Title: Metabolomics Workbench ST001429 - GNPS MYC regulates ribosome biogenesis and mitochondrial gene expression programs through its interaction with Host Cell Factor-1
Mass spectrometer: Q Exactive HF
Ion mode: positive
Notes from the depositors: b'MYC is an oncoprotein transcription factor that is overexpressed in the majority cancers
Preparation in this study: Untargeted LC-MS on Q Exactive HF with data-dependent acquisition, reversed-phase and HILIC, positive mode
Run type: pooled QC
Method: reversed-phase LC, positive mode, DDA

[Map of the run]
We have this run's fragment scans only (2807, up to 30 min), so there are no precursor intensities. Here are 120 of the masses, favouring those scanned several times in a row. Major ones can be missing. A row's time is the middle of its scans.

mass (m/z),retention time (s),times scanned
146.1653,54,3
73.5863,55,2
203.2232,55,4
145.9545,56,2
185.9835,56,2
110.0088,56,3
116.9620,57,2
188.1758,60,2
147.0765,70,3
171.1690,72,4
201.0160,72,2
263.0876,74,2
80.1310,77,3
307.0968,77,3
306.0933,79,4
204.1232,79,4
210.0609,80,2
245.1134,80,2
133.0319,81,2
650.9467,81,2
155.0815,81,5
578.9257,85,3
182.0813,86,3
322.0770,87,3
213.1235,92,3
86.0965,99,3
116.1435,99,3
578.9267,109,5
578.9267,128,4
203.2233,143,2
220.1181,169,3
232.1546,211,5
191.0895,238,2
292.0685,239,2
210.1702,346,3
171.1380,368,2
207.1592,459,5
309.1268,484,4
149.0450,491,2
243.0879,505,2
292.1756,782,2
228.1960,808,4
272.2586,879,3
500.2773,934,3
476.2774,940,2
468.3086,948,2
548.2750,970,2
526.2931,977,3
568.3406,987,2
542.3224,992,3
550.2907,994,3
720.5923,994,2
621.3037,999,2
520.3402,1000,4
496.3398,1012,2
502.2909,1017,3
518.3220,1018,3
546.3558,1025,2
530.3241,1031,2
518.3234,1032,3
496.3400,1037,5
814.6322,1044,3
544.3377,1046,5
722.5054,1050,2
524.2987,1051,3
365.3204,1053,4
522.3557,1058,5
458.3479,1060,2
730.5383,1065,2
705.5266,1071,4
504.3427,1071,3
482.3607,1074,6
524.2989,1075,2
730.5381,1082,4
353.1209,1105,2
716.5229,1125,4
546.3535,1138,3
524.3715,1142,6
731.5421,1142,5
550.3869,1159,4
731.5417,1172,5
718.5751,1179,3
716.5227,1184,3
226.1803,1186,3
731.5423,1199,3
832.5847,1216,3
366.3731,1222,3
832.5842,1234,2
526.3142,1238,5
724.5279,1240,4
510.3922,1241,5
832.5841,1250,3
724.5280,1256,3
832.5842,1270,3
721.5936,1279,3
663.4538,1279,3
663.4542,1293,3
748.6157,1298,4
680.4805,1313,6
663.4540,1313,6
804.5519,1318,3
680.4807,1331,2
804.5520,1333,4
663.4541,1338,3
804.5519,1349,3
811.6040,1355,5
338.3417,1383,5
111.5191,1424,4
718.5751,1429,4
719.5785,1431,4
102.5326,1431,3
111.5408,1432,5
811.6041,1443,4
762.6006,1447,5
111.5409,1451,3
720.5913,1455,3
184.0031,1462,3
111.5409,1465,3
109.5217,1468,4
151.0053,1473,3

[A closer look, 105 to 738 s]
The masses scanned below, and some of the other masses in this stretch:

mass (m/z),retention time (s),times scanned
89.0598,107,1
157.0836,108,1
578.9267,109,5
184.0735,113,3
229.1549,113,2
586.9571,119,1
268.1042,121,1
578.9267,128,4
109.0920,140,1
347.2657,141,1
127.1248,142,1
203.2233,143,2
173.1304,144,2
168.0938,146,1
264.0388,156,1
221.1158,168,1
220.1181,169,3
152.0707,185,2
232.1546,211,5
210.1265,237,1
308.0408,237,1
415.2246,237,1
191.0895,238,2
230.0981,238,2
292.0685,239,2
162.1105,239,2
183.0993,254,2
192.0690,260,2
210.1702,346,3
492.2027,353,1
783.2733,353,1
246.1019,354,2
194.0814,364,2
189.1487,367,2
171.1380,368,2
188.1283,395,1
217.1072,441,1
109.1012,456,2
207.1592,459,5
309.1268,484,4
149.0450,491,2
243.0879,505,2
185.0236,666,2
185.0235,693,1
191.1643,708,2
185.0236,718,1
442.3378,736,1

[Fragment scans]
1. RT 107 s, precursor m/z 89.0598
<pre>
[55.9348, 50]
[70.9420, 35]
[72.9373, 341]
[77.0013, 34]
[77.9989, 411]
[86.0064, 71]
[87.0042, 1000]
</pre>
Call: Ion formula C4H9O2+; adduct and structure open. May be an in-source fragment. Some main peaks are unassigned, so the spectrum may be mixed.

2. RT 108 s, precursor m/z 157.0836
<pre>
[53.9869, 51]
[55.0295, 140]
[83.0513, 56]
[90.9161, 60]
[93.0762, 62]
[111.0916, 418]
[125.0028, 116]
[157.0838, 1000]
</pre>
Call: Small ions: 111.0916 C6H11N2+.

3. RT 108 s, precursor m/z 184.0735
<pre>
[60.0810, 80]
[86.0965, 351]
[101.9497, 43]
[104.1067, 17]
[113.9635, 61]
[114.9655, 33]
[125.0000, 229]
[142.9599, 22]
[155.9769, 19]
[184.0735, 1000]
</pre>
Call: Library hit: Phosphocholine; C5H15NO4P; [M]+; C[N+](C)(C)CCOP(=O)(O)O. A positional isomer or stereoisomer could give the same spectrum. (Organonitrogen compounds).
Assigned peaks: 184.0735 C5H15NO4P+ precursor; 125.0000 C2H6O4P+; 104.1067 C5H14NO+ choline; 86.0965 C5H12N+; 60.0810 C3H10N+ protonated trimethylamine

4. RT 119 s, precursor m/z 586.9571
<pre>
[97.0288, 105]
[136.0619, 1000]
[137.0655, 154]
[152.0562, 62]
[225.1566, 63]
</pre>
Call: Small ions: 136.0619 C5H6N5+, 97.0288 C5H5O2+.

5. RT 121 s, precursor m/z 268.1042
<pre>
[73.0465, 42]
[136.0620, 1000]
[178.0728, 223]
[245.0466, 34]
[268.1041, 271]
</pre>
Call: Ion C10H14N5O4+, likely [M+H]+ of C10H13N5O4; structure open.
Assigned peaks: 268.1041 C10H14N5O4+ precursor; 178.0728 C7H8N5O+; 136.0620 C5H6N5+
Chance of each structure for C10H13N5O4 [M+H]+: 2-(hydroxymethyl)-5-(2-imino-1H-purin-9-yl)oxolane-3,4-diol, N=c1nc2c(c[nH]1)ncn2C1OC(CO)C(O)C1O: 0.08; 2-(6-aminopurin-9-yl)-5-methoxyoxolane-3,4-diol, COC1OC(n2cnc3c(N)ncnc32)C(O)C1O: 0.06; Adenosine, Nc1ncnc2c1ncn2C1OC(CO)C(O)C1O: 0.05; something else: 0.81

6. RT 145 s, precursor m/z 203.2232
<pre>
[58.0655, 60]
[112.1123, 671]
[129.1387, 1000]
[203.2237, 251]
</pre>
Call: [M+H]+ of C10H26N4, probably Spermine, NCCCNCCCCNCCCN. Class: Organonitrogen compounds.
Assigned peaks: 203.2237 C10H27N4+ precursor; 129.1387 C7H17N2+ (*CCCCNCCCN); 58.0655 C3H8N+
Chance of each structure for C10H26N4 [M+H]+: Spermine, NCCCNCCCCNCCCN: 0.80; something else: 0.20

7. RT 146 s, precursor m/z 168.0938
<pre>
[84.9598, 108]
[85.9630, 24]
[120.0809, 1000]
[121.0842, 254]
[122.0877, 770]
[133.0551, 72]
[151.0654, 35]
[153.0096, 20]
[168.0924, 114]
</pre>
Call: Mass differences fit CH2O2 to 122.0877.

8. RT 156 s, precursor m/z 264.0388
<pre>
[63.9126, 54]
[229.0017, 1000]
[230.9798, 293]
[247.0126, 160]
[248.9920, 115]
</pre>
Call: Mass differences fit NH3 to 247.0126, H2O + NH3 to 229.0017.

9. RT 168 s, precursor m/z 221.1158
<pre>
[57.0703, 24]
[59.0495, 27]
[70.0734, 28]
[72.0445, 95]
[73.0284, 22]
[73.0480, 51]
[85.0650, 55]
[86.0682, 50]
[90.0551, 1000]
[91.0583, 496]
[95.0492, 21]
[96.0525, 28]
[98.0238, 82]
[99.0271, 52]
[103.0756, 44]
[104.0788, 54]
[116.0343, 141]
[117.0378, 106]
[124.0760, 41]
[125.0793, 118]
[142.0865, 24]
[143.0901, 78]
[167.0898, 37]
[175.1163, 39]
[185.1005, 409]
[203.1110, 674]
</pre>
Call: Small ions: 85.0650 C5H9O+, 72.0445 C3H6NO+.

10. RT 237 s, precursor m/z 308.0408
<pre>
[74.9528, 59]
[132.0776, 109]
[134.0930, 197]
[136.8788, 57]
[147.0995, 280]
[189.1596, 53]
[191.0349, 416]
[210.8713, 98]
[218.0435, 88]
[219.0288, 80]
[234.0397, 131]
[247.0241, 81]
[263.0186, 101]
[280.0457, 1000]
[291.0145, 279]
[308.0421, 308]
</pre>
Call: Mass differences fit NH3 to 291.0145, CO to 280.0457, CH3NO to 263.0186, C2H2O3 to 234.0397.

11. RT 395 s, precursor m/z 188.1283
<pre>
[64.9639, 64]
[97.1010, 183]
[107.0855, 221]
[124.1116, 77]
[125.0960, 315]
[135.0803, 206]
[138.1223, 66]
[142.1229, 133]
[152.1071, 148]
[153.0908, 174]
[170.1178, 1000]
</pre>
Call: [M+H]+ of C9H17NO3; best candidate, uncertain: 9-amino-9-oxononanoic acid, NC(=O)CCCCCCCC(=O)O. Class: Fatty Acyls.
Assigned peaks: 170.1178 C9H16NO2+; 153.0908 C9H13O2+; 152.1071 C9H14NO+; 142.1229 C8H16NO+; 135.0803 C9H11O+; 125.0960 C8H13O+; 124.1116 C8H14N+; 107.0855 C8H11+; 97.1010 C7H13+
Chance of each structure for C9H17NO3 [M+H]+: 9-amino-9-oxononanoic acid, NC(=O)CCCCCCCC(=O)O: 0.52; 8-amino-7-oxononanoic acid, CC(N)C(=O)CCCCCC(=O)O: 0.07; 8-amino-2-methyl-8-oxooctanoic acid, CC(CCCCCC(N)=O)C(=O)O: 0.05; something else: 0.36

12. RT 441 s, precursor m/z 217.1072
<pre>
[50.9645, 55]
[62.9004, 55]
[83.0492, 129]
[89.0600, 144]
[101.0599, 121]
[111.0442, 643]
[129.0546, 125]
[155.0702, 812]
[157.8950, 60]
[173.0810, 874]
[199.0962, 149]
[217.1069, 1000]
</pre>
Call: [M+H]+ of C10H16O5; best candidate, uncertain: Lactone G (AA-DEG), O=C1CCCCC(=O)OCCOCCO1.
Assigned peaks: 217.1069 C10H17O5+ precursor; 199.0962 C10H15O4+; 173.0810 C8H13O4+; 155.0702 C8H11O3+; 129.0546 C6H9O3+; 111.0442 C6H7O2+; 101.0599 C5H9O2+; 89.0600 C4H9O2+; 83.0492 C5H7O+
Chance of each structure for C10H16O5 [M+H]+: Lactone G (AA-DEG), O=C1CCCCC(=O)OCCOCCO1: 0.61; something else: 0.39

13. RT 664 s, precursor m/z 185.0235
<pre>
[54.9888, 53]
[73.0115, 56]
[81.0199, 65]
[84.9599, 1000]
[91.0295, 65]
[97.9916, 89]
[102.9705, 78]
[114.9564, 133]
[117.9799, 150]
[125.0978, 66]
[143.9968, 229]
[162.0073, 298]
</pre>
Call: Probably not a sample metabolite as such: calcium adduct ion, CaC5H9N2O3+.

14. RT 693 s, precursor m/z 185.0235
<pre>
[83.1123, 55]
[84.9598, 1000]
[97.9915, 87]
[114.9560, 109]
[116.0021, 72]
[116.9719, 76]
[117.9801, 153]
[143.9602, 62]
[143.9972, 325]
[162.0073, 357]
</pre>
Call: Probably not a sample metabolite as such: calcium adduct ion, CaC5H9N2O3+.

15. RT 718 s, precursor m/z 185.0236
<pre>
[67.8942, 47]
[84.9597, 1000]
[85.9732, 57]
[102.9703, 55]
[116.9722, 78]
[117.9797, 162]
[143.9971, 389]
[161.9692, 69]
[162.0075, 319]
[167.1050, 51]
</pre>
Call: Probably not a sample metabolite as such: calcium adduct ion, CaC5H9N2O3+.

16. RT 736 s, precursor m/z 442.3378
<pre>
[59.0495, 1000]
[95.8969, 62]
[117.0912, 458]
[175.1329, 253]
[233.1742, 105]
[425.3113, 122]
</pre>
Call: [M+NH4]+ of C21H44O8, probably PPG (7), CC(O)COC(C)COC(C)COC(C)COC(C)COC(C)COC(C)CO. Class: Organooxygen compounds.
Assigned peaks: 425.3113 C21H45O8+; 233.1742 C12H25O4+; 175.1329 C9H19O3+; 117.0912 C6H13O2+; 59.0495 C3H7O+
Chance of each structure for C21H44O8 [M+NH4]+: PPG (7), CC(O)COC(C)COC(C)COC(C)COC(C)COC(C)COC(C)CO: 0.85; CC(O)COCC(C)OCC(C)OCC(C)OCC(C)OCC(C)OCC(C)O: 0.03; something else: 0.12

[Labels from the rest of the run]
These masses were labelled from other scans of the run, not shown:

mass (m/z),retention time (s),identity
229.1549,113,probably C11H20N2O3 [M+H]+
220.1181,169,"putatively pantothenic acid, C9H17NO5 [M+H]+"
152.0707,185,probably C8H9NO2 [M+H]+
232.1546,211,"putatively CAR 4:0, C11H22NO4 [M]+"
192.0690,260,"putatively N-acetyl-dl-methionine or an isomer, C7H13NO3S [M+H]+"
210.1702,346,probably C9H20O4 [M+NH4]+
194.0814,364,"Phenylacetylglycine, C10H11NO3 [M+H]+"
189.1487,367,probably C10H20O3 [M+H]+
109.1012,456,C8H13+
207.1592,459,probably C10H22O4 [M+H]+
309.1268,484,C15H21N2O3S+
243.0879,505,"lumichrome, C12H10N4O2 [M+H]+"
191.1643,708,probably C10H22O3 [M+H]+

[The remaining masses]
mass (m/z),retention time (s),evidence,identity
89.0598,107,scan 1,probably C4H9O2+ (the spectrum may be mixed)
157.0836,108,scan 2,unknown
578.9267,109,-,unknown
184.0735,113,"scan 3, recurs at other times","putatively Phosphocholine, C5H15NO4P [M]+ (perhaps background, or a peak's tail)"
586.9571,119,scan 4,unknown
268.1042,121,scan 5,probably C10H13N5O4 [M+H]+
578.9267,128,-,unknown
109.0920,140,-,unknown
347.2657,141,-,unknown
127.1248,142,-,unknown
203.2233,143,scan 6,"likely Spermine, C10H26N4 [M+H]+"
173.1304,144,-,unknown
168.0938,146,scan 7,unknown
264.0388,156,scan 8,unknown
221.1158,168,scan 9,unknown
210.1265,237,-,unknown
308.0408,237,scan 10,unknown
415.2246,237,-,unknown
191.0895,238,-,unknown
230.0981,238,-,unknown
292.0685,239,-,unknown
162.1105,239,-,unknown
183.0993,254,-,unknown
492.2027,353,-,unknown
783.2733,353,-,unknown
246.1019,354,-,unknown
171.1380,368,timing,probably [M+H-H2O]+ of the molecule that gives 189.1487 (C10H20O3)
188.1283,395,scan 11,"tentatively 9-amino-9-oxononanoic acid, C9H17NO3 [M+H]+"
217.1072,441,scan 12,"tentatively Lactone G (AA-DEG), C10H16O5 [M+H]+, usually a lab contaminant"
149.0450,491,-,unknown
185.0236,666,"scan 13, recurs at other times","probably a calcium adduct ion (perhaps background, or a peak's tail)"
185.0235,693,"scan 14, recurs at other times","probably a calcium adduct ion (perhaps background, or a peak's tail)"
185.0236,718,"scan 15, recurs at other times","probably a calcium adduct ion (perhaps background, or a peak's tail)"
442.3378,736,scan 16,"likely PPG (7), C21H44O8 [M+NH4]+, usually a lab contaminant"

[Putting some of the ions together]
- At 367 s, 2 masses probably come from one molecule, C10H20O3: 189.1487 [M+H]+ and 171.1380 [M+H-H2O]+.